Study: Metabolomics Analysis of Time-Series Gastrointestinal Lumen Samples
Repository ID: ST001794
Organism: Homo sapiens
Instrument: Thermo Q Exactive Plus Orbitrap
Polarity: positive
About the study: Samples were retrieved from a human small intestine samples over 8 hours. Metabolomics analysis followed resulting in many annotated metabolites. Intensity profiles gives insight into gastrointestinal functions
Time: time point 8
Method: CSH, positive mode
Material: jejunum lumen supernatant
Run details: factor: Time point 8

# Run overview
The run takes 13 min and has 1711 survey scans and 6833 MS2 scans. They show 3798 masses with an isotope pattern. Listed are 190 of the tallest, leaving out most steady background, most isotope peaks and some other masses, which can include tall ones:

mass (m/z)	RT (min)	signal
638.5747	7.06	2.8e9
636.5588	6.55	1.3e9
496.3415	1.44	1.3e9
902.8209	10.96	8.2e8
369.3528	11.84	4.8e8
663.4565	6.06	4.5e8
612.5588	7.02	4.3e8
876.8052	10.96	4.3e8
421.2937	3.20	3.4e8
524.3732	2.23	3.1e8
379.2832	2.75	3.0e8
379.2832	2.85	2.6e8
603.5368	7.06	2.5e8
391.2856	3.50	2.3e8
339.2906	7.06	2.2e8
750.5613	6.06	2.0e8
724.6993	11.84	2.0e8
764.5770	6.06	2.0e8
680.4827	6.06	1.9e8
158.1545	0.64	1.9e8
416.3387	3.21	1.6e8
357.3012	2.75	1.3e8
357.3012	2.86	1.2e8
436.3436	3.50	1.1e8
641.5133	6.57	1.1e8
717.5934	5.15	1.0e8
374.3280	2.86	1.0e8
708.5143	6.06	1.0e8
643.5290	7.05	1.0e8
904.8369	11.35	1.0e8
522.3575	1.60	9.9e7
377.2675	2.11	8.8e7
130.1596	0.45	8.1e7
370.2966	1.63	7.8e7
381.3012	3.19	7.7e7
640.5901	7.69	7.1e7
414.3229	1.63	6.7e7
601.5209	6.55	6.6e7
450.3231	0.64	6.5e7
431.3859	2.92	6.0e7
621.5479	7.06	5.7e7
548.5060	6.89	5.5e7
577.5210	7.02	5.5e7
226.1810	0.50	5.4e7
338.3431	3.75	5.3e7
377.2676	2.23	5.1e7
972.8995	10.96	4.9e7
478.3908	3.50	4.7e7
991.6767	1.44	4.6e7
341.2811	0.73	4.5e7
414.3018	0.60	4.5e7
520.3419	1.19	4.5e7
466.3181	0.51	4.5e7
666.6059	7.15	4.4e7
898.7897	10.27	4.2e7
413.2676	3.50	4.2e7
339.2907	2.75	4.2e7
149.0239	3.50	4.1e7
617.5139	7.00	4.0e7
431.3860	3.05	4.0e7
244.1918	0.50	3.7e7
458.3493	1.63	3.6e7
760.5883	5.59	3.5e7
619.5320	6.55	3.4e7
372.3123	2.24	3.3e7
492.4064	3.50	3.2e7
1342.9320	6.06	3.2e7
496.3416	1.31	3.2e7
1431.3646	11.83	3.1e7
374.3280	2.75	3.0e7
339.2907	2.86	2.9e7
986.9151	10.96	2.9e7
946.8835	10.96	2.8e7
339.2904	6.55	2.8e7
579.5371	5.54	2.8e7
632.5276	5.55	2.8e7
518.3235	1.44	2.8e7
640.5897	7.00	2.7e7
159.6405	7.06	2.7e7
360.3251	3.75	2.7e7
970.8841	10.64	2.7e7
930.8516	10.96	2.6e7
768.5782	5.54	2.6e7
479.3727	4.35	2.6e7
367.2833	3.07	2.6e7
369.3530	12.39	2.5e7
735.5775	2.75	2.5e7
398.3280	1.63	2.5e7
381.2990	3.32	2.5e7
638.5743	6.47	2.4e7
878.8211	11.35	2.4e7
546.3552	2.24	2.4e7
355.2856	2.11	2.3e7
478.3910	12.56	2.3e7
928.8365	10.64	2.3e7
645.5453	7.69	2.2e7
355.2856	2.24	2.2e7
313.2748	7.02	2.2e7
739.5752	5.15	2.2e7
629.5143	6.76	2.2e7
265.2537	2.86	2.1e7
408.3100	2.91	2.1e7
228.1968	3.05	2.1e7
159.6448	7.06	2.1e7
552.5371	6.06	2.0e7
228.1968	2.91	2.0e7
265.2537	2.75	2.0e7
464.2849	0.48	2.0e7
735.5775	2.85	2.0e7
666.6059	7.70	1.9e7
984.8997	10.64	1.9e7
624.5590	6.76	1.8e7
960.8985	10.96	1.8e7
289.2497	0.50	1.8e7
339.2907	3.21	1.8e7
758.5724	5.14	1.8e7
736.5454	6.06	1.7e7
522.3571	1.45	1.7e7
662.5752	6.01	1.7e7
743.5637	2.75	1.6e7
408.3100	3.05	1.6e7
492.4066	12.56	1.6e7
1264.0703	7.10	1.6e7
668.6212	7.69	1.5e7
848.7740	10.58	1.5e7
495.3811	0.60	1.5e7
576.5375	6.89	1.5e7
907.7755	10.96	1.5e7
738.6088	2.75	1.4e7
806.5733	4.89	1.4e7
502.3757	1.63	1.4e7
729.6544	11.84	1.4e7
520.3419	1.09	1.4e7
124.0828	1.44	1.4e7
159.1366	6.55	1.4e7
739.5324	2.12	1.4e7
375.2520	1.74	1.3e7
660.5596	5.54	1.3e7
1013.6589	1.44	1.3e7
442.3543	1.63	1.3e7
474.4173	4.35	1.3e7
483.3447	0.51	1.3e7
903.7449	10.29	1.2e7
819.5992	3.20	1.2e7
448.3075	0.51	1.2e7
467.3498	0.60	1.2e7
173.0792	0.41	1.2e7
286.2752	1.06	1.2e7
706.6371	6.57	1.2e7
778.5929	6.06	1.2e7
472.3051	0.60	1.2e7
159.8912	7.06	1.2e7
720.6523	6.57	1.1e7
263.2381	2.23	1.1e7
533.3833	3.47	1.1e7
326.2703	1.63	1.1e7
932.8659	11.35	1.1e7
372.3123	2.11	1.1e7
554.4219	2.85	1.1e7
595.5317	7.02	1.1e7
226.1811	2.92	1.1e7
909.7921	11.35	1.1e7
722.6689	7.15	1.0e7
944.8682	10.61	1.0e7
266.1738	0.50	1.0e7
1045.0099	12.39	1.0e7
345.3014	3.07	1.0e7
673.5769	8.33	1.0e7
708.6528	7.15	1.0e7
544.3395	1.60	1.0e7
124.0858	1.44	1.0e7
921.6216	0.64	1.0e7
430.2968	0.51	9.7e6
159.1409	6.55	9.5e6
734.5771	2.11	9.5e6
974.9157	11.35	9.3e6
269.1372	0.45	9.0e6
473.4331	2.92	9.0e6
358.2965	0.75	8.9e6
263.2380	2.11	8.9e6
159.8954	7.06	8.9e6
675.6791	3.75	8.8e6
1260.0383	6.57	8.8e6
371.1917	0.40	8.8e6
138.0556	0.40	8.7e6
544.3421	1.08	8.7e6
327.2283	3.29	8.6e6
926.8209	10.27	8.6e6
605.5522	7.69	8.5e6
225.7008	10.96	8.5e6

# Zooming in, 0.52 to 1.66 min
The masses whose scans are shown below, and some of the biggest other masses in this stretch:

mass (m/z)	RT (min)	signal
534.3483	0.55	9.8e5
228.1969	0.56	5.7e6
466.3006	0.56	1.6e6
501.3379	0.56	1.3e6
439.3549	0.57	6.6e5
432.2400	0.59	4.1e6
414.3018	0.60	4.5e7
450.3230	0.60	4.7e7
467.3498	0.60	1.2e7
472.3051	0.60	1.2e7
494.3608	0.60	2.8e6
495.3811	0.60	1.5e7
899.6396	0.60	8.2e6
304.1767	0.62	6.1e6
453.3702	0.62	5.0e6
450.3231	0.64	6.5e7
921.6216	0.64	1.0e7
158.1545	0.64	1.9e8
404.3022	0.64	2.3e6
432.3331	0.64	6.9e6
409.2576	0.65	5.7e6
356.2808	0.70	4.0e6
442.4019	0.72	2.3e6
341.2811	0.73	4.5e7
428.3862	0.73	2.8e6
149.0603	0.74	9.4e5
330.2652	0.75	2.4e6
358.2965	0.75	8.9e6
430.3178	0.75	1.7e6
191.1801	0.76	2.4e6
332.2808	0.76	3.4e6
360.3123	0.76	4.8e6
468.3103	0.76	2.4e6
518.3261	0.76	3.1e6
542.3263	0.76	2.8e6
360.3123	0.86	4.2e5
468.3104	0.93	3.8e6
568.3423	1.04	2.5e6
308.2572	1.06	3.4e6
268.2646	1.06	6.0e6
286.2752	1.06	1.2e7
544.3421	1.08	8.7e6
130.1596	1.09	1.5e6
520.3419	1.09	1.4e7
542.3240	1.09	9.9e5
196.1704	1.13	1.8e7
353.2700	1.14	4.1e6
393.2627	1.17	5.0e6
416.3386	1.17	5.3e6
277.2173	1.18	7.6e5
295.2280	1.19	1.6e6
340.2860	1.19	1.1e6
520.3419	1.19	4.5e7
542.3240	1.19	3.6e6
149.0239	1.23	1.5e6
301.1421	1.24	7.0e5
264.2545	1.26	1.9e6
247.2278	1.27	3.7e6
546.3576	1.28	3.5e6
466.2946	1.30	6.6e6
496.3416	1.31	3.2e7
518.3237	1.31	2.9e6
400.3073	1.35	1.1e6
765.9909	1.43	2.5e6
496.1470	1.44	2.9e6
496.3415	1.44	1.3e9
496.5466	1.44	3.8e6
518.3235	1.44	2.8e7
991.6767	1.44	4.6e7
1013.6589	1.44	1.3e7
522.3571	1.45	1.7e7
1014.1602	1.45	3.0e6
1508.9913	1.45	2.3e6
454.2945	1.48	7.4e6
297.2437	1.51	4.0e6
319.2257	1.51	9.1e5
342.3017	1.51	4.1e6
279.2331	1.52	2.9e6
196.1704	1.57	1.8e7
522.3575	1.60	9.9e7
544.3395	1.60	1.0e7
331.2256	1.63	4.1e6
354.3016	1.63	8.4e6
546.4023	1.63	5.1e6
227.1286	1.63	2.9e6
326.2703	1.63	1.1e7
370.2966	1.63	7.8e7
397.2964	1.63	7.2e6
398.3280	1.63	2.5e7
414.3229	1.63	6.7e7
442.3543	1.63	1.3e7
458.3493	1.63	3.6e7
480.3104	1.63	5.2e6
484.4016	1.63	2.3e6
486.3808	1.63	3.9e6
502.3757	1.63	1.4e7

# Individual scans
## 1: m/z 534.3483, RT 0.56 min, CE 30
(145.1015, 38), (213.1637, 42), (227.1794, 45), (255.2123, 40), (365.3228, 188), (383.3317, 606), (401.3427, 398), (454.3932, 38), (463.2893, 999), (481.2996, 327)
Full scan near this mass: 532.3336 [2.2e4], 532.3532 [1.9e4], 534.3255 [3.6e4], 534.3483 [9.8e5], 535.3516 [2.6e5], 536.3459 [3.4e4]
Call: Likely formula C27H48O7S ([M+NH4]+, ion C27H52NO7S+). (p = 0.96) Likely class: Steroids and steroid derivatives.

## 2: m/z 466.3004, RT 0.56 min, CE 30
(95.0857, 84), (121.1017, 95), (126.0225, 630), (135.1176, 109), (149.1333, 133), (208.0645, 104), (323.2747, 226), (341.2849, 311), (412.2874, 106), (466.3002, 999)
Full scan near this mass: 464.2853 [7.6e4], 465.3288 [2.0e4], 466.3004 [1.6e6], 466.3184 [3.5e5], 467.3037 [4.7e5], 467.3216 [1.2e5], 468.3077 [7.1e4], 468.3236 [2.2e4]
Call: Ion formula C26H44NO4S+; adduct and structure open. (p = 1.00)

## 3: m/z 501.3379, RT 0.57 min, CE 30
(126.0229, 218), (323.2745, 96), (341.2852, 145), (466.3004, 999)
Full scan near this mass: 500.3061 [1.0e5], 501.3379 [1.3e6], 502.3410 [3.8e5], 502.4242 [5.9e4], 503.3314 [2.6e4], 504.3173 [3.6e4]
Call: Losses from the precursor: H2O + NH3 to 466.3004. Likely Taurolithocholic acid, CC(CCC(=O)NCCS(=O)(=O)O)C1CCC2C3CCC4CC(O)CCC4(C)C3CCC12C (C26H45NO5S, [M+NH4]+). (p = 0.75). Likely class: Steroids and steroid derivatives.
Structure candidates for C26H45NO5S [M+NH4]+, most likely first: Taurolithocholic acid, CC(CCC(=O)NCCS(=O)(=O)O)C1CCC2C3CCC4CC(O)CCC4(C)C3CCC12C, p=75%; none of these, p=25%

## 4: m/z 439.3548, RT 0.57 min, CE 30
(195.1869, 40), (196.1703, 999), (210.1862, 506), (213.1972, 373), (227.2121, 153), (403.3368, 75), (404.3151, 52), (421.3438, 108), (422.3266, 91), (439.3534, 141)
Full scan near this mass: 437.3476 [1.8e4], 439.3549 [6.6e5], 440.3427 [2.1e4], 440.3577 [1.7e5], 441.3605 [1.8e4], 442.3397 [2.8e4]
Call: Ion formula C25H47N2O4+; adduct and structure open. (p = 0.94)

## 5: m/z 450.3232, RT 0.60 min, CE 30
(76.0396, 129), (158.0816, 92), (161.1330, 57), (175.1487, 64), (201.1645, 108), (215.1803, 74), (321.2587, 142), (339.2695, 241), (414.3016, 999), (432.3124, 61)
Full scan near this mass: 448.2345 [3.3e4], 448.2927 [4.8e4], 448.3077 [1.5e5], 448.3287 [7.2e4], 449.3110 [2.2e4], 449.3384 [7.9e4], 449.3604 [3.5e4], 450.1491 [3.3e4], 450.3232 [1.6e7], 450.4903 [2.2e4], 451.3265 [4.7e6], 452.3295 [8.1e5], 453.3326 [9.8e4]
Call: [M+H]+ of Glycoursodeoxycholic acid (C26H43NO5); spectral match. CC(CCC(=O)NCC(=O)O)C1CCC2C3C(O)CC4CC(O)CCC4(C)C3CCC12C The spectrum does not separate it from glycodeoxycholic acid (CC(CCC(=O)NCC(=O)O)C1CCC2C3CCC4CC(O)CCC4(C)C3CC(O)C12C). (Lipids and lipid-like molecules > Steroids and steroid derivatives)

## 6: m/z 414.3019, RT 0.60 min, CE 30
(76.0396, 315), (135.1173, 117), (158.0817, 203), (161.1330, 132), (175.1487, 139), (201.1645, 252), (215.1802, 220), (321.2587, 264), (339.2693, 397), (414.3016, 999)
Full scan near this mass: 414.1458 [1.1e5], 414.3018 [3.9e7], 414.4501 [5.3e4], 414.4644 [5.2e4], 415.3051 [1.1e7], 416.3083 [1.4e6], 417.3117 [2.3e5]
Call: Appears at about the same time as scan 5, and together they fit one molecule, C26H43NO5, as [M+H]+ there and [M+H-2H2O]+ here. That would make the ion C26H40NO3+.

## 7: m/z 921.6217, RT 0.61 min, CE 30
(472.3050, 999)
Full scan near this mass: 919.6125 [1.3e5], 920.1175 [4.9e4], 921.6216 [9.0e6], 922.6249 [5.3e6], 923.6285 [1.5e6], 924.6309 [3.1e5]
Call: Ion formula C52H86N2NaO10+; adduct and structure open. (p = 0.99) Likely class: Steroids and steroid derivatives.

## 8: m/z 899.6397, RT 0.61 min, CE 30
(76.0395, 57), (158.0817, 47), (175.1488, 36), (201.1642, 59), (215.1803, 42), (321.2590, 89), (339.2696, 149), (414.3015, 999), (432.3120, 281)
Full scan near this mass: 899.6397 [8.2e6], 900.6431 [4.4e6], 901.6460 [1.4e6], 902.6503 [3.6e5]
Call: Elutes with scan 5, and the two masses fit one molecule, C26H43NO5, as [M+H]+ there and [2M+H]+ here. The ion is then C52H87N2O10+.

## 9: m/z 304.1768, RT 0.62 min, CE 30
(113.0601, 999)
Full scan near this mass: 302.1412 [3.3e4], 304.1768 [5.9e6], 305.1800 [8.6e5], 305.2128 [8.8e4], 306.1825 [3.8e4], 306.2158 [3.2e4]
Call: [M+NH4]+ of C14H22O6; best candidate, uncertain: C=C(C)C(=O)OCCOCCOCCOC(=O)C(=C)C. This scan alone may not settle the call. (p = 0.60).
Structure candidates for C14H22O6 [M+NH4]+, most likely first: C=C(C)C(=O)OCCOCCOCCOC(=O)C(=C)C, p=60%; none of these, p=40%

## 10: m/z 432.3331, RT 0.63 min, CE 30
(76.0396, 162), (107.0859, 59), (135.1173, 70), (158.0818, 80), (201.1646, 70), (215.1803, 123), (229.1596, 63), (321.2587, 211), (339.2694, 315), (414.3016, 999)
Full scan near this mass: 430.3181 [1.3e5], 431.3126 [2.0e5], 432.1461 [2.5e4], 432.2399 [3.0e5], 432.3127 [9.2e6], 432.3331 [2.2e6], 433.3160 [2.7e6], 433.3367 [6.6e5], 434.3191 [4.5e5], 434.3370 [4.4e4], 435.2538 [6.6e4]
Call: Low-mass fragments fit 158.0818 C7H12NO3+, 135.1173 C10H15+, 107.0859 C8H11+, 76.0396 C2H6NO2+. The spectrum may be mixed.

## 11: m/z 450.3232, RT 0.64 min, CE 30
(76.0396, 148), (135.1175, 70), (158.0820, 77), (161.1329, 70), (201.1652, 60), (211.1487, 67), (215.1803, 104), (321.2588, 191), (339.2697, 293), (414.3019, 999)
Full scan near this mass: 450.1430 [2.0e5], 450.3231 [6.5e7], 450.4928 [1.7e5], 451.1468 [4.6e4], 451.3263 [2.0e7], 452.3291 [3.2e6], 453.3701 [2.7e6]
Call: Glycoursodeoxycholic acid, CC(CCC(=O)NCC(=O)O)C1CCC2C3C(O)CC4CC(O)CCC4(C)C3CCC12C or a close isomer (C26H43NO5, [M+H]+). (p = 0.98) Likely class: Steroids and steroid derivatives.

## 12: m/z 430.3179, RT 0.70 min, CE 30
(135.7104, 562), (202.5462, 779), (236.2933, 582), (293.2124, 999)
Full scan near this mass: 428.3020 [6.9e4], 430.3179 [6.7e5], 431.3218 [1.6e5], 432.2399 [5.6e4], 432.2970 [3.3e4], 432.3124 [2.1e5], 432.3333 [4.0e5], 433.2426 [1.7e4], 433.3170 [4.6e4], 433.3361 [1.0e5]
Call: Ion formula probably C23H44NO6+. This ion alone may not settle the call. Some main peaks are unassigned, so the spectrum may be mixed.

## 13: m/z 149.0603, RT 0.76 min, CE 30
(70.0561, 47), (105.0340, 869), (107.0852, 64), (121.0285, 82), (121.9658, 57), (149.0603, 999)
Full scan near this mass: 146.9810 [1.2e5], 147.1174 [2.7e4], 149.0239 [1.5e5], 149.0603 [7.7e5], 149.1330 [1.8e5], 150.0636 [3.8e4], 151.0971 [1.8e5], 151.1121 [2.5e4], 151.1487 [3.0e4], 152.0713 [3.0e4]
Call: Likely formula C9H8O2 ([M+H]+, ion C9H9O2+). (p = 0.77).
Structure candidates for C9H8O2 [M+H]+, most likely first: Vinyl benzoate, C=COC(=O)c1ccccc1, p=32%; 2,3-dihydrocyclohepta[b][1,4]dioxine, C1=CC=CC2=C(C=1)OCCO2, p=3%; none of these, p=65%

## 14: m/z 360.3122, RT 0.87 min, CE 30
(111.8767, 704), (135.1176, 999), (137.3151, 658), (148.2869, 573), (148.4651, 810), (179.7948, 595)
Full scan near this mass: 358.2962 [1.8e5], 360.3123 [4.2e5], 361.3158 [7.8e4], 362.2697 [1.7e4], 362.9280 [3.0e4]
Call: Ion formula probably C20H42NO4+. Some main peaks are unassigned, so the spectrum may be mixed.

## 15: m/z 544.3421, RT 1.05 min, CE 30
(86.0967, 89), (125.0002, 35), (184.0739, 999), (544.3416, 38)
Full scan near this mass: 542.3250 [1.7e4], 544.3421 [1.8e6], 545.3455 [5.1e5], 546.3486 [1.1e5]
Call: [M+H]+ of LPC 20:4, C28H50NO7P (rule-based lipid annotation).

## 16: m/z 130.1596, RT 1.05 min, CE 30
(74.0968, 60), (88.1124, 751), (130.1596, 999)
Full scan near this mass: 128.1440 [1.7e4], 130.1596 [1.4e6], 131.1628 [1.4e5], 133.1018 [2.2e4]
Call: Ion formula C8H20N+; adduct and structure open. (p = 1.00) Likely class: Organonitrogen compounds.

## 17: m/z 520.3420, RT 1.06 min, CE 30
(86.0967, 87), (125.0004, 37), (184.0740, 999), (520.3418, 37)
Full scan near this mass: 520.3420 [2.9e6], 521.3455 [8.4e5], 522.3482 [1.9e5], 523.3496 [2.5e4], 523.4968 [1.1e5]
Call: Likely formula C26H50NO7P ([M+H]+, ion C26H51NO7P+). (p = 0.92) Likely class: Glycerophospholipids.

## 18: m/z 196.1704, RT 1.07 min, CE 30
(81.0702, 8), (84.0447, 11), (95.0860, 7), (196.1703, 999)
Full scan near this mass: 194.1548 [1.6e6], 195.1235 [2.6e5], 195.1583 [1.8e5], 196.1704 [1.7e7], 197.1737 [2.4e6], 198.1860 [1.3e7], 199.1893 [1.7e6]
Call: Ion formula C12H22NO+; adduct and structure open. (p = 1.00)

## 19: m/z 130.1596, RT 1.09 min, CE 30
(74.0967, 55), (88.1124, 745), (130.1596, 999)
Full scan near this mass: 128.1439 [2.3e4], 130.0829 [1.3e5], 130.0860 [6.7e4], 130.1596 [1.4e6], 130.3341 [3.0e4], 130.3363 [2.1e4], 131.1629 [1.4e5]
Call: Ion formula C8H20N+; adduct and structure open. (p = 1.00) Likely class: Organonitrogen compounds.

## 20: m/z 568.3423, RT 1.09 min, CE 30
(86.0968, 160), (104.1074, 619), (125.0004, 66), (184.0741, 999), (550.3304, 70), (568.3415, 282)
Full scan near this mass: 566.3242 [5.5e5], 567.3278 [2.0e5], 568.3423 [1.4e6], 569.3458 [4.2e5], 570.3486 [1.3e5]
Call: Lipid: LPC 22:6 (C30H50NO7P, [M+H]+). Double-bond position and branching are not determined.

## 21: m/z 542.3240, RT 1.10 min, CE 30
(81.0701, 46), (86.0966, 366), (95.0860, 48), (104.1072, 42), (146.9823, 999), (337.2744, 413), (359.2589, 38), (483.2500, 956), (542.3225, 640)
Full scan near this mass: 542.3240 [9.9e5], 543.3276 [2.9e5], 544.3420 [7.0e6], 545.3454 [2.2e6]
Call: Comes out with scan 17, and together they fit one molecule, C26H50NO7P, as [M+H]+ there and [M+Na]+ here. The ion is then C26H50NNaO7P+.

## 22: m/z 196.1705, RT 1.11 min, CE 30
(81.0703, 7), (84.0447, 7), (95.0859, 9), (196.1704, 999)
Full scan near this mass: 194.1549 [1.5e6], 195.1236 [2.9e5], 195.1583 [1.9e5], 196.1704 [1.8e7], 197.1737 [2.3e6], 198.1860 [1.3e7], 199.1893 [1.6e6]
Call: Ion formula C12H22NO+; adduct and structure open. (p = 1.00)

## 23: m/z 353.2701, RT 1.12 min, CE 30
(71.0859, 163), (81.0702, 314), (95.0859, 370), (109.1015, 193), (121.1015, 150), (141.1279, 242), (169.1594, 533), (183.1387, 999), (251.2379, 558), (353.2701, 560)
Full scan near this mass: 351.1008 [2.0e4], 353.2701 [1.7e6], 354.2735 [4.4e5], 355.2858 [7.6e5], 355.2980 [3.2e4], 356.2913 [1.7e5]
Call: Ion formula C21H37O4+; adduct and structure open. (p = 1.00)

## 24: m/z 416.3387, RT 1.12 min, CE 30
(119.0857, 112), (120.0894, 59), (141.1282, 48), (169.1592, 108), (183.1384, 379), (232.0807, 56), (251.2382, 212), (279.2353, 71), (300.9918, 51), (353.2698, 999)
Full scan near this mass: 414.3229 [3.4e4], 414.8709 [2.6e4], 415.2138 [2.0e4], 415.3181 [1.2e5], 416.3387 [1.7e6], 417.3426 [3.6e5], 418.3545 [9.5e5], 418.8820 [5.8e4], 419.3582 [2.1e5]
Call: Ion formula probably C23H46NO5+. (p = 0.73) Likely class: Fatty Acyls.

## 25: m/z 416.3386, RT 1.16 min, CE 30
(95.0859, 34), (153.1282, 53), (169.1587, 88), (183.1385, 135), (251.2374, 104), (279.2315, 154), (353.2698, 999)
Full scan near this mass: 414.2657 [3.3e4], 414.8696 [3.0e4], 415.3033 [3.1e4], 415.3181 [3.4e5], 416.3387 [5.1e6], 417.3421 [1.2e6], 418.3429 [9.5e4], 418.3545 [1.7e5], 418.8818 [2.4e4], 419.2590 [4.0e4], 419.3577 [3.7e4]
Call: Likely formula C23H42O5 ([M+NH4]+, ion C23H46NO5+). (p = 0.73) Likely class: Fatty Acyls.

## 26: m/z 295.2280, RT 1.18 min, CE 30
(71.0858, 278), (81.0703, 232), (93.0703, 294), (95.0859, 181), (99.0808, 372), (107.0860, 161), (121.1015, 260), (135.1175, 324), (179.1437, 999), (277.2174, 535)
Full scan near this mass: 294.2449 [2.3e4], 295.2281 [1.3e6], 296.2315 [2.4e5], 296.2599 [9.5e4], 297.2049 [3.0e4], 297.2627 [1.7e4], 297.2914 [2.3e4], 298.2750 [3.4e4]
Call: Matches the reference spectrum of FA 18:3;O: C18H30O3, ion [M+H]+. The places of the oxygens and of any double bond are not determined.

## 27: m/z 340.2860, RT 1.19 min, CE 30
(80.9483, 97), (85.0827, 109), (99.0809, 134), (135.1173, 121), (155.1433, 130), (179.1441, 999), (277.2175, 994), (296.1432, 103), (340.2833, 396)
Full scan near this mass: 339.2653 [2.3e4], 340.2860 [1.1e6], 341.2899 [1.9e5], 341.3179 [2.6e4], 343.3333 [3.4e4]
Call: Ion formula C20H38NO3+; adduct and structure open. (p = 0.99).
Structure candidates for C20H34O3 [M+NH4]+, most likely first: CCCCCc1oc(CCCCCCCCC(=O)O)c(C)c1C, p=24%; 9-(5-hexyl-3-methylfuran-2-yl)nonanoic acid, CCCCCCc1cc(C)c(CCCCCCCCC(=O)O)o1, p=7%; none of these, p=69%

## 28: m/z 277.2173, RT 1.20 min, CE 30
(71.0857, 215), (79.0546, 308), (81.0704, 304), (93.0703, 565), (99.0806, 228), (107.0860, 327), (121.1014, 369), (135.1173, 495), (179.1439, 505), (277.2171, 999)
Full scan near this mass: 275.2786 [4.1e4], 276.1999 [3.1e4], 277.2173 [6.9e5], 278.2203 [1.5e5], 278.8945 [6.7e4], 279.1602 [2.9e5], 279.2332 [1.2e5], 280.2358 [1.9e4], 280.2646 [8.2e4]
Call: Comes out with scan 26, and together they fit one molecule, C18H30O3, as [M+H]+ there and [M+H-H2O]+ here. The ion is then C18H29O2+.

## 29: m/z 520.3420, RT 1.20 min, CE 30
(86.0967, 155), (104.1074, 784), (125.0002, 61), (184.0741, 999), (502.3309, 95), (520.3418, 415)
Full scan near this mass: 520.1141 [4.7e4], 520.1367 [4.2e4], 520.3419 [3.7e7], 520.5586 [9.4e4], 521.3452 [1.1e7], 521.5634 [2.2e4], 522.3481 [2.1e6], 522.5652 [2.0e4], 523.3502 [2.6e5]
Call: lysophosphatidylcholine; LPC 18:2; C26H50NO7P; [M+H]+. The chain is known only by its carbons and double bonds.

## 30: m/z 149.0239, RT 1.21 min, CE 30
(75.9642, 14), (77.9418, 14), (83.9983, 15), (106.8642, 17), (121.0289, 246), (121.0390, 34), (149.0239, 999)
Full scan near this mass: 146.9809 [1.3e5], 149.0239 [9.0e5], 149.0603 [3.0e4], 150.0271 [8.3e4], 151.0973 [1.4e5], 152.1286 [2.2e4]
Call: Ion formula C8H5O3+; adduct and structure open. May be an in-source fragment. (p = 0.95)

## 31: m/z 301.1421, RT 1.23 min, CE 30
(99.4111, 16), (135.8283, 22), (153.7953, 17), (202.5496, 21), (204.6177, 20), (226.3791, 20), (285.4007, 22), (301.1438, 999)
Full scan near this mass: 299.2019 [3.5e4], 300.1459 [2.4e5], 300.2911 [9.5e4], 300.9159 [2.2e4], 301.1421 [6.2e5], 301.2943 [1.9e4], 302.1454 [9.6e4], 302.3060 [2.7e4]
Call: Ion formula C16H22NaO4+; adduct and structure open. This ion alone may not settle the call.

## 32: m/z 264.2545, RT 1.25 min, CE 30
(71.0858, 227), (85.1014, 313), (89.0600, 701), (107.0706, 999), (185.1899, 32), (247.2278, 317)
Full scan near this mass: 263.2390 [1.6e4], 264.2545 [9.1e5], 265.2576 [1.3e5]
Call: Likely formula C14H30O3 ([M+NH4]+, ion C14H34NO3+). (p = 0.91).
Structure candidates for C14H30O3 [M+NH4]+, most likely first: 2-(2-decoxyethoxy)ethanol, CCCCCCCCCCOCCOCCO, p=42%; 2-[2-(8-methylnonoxy)ethoxy]ethanol, CC(C)CCCCCCCOCCOCCO, p=5%; 2-[2-(3-methylnonoxy)ethoxy]ethanol, CCCCCCC(C)CCOCCOCCO, p=4%; 2-[2-(7-methylnonoxy)ethoxy]ethanol, CCC(C)CCCCCCOCCOCCO, p=3%; none of these, p=46%

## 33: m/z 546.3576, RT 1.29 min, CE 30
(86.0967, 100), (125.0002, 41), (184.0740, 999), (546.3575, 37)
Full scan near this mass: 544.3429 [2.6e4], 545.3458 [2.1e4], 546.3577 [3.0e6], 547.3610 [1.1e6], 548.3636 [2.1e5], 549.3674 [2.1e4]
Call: Likely the lipid LPC 20:3 (C28H52NO7P, [M+H]+). (p = 0.71)

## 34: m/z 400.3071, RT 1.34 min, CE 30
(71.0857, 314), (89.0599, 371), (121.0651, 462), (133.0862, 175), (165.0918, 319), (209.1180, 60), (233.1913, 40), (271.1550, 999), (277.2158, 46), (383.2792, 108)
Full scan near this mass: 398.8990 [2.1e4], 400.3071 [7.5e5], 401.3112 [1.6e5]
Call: Losses from the precursor: NH3 to 383.2792. Likely Triton X-45(n=4), CC(C)(C)CC(C)(C)c1ccc(OCCOCCOCCOCCO)cc1 (C22H38O5, [M+NH4]+). (p = 0.78).
Structure candidates for C22H38O5 [M+NH4]+, most likely first: Triton X-45(n=4), CC(C)(C)CC(C)(C)c1ccc(OCCOCCOCCOCCO)cc1, p=78%; none of these, p=22%

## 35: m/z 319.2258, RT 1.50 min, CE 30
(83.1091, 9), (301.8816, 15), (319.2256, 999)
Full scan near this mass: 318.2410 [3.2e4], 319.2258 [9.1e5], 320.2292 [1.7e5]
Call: Ion formula C18H32NaO3+; adduct and structure open. This ion alone may not settle the call.

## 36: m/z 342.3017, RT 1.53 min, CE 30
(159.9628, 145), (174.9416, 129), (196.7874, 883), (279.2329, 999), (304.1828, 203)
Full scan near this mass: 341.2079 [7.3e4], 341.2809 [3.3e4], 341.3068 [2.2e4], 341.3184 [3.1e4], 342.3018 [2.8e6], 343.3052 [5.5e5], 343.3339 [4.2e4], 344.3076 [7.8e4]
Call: Ion formula probably C20H40NO3+.

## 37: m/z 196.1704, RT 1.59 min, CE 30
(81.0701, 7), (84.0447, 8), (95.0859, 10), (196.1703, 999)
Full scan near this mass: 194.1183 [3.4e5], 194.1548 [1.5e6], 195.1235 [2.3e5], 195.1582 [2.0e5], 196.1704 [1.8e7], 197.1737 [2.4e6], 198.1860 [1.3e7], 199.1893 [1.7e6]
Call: Ion formula C12H22NO+; adduct and structure open. (p = 1.00)

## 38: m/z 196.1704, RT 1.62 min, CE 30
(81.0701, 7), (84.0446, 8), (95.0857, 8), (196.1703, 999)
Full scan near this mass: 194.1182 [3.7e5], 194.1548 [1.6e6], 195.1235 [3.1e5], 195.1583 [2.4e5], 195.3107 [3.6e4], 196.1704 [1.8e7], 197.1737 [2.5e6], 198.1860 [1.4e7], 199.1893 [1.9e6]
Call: Ion formula C12H22NO+; adduct and structure open. (p = 1.00)

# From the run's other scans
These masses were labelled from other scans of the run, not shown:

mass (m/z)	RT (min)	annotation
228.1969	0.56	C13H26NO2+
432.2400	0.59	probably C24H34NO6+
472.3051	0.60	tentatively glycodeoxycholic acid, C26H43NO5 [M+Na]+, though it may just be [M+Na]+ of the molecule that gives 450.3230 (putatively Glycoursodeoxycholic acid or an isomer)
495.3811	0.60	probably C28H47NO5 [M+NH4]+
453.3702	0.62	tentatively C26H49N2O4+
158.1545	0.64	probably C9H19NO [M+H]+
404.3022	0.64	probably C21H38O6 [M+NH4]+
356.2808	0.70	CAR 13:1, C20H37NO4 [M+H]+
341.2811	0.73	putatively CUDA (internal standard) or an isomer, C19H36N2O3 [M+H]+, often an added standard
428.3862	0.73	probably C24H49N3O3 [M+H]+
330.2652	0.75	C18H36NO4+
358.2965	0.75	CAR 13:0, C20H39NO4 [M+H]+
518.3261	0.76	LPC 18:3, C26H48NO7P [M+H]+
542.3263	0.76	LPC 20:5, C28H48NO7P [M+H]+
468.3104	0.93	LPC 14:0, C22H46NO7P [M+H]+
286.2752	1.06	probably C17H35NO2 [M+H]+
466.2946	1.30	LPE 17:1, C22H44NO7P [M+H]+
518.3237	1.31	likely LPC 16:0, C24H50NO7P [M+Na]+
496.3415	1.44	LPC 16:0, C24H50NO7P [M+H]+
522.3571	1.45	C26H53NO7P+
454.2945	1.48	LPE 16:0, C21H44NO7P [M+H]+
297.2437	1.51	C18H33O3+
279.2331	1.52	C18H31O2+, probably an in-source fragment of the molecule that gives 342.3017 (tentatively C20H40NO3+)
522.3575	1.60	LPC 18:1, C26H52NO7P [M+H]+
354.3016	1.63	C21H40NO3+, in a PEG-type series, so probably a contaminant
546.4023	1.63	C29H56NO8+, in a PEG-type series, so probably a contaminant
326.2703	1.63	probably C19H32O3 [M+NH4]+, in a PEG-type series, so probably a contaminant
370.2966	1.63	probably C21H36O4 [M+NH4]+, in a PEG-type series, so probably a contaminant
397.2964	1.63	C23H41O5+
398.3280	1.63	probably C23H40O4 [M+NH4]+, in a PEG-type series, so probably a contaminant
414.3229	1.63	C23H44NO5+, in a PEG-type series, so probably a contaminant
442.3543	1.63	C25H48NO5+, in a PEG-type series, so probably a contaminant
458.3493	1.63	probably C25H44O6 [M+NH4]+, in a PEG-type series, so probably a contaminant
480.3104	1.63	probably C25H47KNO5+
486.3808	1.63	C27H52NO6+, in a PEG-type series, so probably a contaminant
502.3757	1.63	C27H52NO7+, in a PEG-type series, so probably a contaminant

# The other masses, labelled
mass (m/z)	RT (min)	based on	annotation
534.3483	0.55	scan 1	probably C27H48O7S [M+NH4]+
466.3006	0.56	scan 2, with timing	probably [M+H-H2O]+ of the molecule that gives 501.3379 (likely Taurolithocholic acid)
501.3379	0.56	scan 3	likely Taurolithocholic acid, C26H45NO5S [M+NH4]+
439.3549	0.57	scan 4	C25H47N2O4+
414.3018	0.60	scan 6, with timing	probably [M+H-2H2O]+ of the molecule that gives 450.3230 (putatively Glycoursodeoxycholic acid or an isomer)
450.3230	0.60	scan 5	putatively Glycoursodeoxycholic acid or an isomer, C26H43NO5 [M+H]+
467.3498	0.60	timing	probably [M+NH4]+ of the molecule that gives 450.3230 (putatively Glycoursodeoxycholic acid or an isomer)
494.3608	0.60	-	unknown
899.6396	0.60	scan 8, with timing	probably [2M+H]+ of the molecule that gives 450.3230 (putatively Glycoursodeoxycholic acid or an isomer)
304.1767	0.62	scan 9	tentatively C=C(C)C(=O)OCCOCCOCCOC(=O)C(=C)C, C14H22O6 [M+NH4]+, usually a lab contaminant
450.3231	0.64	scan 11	Glycoursodeoxycholic acid or an isomer, C26H43NO5 [M+H]+
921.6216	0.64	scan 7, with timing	probably [2M+Na]+ of the molecule that gives 450.3231 (Glycoursodeoxycholic acid or an isomer)
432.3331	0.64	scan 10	unknown
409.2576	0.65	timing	probably [M+Na]+ of the molecule that gives 404.3022 (C21H38O6)
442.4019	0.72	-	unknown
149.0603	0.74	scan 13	probably C9H8O2 [M+H]+
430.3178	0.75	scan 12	tentatively C23H44NO6+ (the spectrum may be mixed)
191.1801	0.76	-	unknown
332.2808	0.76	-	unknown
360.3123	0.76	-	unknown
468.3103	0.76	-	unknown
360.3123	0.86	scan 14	tentatively C20H42NO4+ (the spectrum may be mixed)
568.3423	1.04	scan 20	LPC 22:6, C30H50NO7P [M+H]+
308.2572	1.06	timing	probably [M+Na]+ of the molecule that gives 286.2752 (C17H35NO2)
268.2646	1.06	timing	probably [M+H-H2O]+ of the molecule that gives 286.2752 (C17H35NO2)
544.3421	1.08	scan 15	LPC 20:4, C28H50NO7P [M+H]+
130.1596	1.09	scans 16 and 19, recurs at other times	C8H20N+ (perhaps background, or a peak's tail)
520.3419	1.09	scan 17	probably C26H50NO7P [M+H]+
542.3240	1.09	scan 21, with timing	probably [M+Na]+ of the molecule that gives 520.3419 (C26H50NO7P)
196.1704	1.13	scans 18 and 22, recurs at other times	C12H22NO+ (perhaps background, or a peak's tail)
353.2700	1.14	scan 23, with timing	C21H37O4+, probably an in-source fragment of the molecule that gives 416.3386 (C23H42O5)
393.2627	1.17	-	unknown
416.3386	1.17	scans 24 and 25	probably C23H42O5 [M+NH4]+
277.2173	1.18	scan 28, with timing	probably [M+H-H2O]+ of the molecule that gives 295.2280 (putatively FA 18:3;O)
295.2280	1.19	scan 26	putatively FA 18:3;O, C18H30O3 [M+H]+
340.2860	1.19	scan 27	C20H38NO3+
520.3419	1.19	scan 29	LPC 18:2, C26H50NO7P [M+H]+
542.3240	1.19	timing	probably [M+Na]+ of the molecule that gives 520.3419 (LPC 18:2)
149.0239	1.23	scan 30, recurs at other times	C8H5O3+ (perhaps background, or a peak's tail)
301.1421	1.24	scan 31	probably C16H22NaO4+
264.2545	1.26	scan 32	probably C14H30O3 [M+NH4]+
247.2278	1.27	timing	probably [M+H]+ of the molecule that gives 264.2545 (C14H30O3)
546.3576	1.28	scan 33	likely LPC 20:3, C28H52NO7P [M+H]+
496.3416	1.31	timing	probably [M+H]+ of the molecule that gives 518.3237 (likely LPC 16:0)
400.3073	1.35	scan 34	likely Triton X-45(n=4), C22H38O5 [M+NH4]+, usually a lab contaminant
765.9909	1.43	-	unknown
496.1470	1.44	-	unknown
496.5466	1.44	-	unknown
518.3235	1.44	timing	probably [M+Na]+ of the molecule that gives 496.3415 (LPC 16:0)
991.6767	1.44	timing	probably [2M+H]+ of the molecule that gives 496.3415 (LPC 16:0)
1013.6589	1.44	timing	probably [2M+Na]+ of the molecule that gives 496.3415 (LPC 16:0)
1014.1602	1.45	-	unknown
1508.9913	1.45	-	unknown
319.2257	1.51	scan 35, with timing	probably [M+Na]+ of the molecule that gives 297.2437 (C18H32O3)
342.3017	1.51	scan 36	tentatively C20H40NO3+
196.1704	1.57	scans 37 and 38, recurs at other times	C12H22NO+ (perhaps background, or a peak's tail)
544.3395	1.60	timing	probably [M+Na]+ of the molecule that gives 522.3575 (LPC 18:1)
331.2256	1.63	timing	probably [M+Na]+ of the molecule that gives 326.2703 (C19H32O3), in a PEG-type series, so probably a contaminant
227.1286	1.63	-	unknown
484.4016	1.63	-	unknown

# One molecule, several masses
- At 0.56 min, 2 masses probably come from one molecule, likely Taurolithocholic acid (C26H45NO5S): 501.3379 [M+NH4]+ and 466.3006 [M+H-H2O]+.
- At 0.60 min, 4 masses probably come from one molecule, putatively Glycoursodeoxycholic acid or an isomer (C26H43NO5): 450.3230 [M+H]+, 467.3498 [M+NH4]+, 414.3018 [M+H-2H2O]+ and 899.6396 [2M+H]+.
- At 0.64 min, 2 masses probably come from one molecule, Glycoursodeoxycholic acid or an isomer (C26H43NO5): 450.3231 [M+H]+ and 921.6216 [2M+Na]+.
- At 0.64 min, 2 masses probably come from one molecule, C21H38O6: 404.3022 [M+NH4]+ and 409.2576 [M+Na]+.
- At 1.06 min, 3 masses probably come from one molecule, C17H35NO2: 286.2752 [M+H]+, 308.2572 [M+Na]+ and 268.2646 [M+H-H2O]+.
- At 1.09 min, 2 masses probably come from one molecule, C26H50NO7P: 520.3419 [M+H]+ and 542.3240 [M+Na]+.
- At 1.17 min, 2 masses probably come from one molecule, C23H42O5: 416.3386 [M+NH4]+ and 353.2700 fragment.
- At 1.19 min, 2 masses probably come from one molecule, LPC 18:2 (C26H50NO7P): 520.3419 [M+H]+ and 542.3240 [M+Na]+.
- At 1.19 min, 2 masses probably come from one molecule, putatively FA 18:3;O (C18H30O3): 295.2280 [M+H]+ and 277.2173 [M+H-H2O]+.
- At 1.26 min, 2 masses probably come from one molecule, C14H30O3: 264.2545 [M+NH4]+ and 247.2278 [M+H]+.
- At 1.31 min, 2 masses probably come from one molecule, likely LPC 16:0 (C24H50NO7P): 518.3237 [M+Na]+ and 496.3416 [M+H]+.
- At 1.44 min, 4 masses probably come from one molecule, LPC 16:0 (C24H50NO7P): 496.3415 [M+H]+, 518.3235 [M+Na]+, 991.6767 [2M+H]+ and 1013.6589 [2M+Na]+.
- At 1.51 min, 2 masses probably come from one molecule, C18H32O3: 297.2437 [M+H]+ and 319.2257 [M+Na]+.
- At 1.60 min, 2 masses probably come from one molecule, LPC 18:1 (C26H52NO7P): 522.3575 [M+H]+ and 544.3395 [M+Na]+.
- At 1.63 min, 2 masses probably come from one molecule, C19H32O3, in a PEG-type series, so probably a contaminant: 326.2703 [M+NH4]+ and 331.2256 [M+Na]+.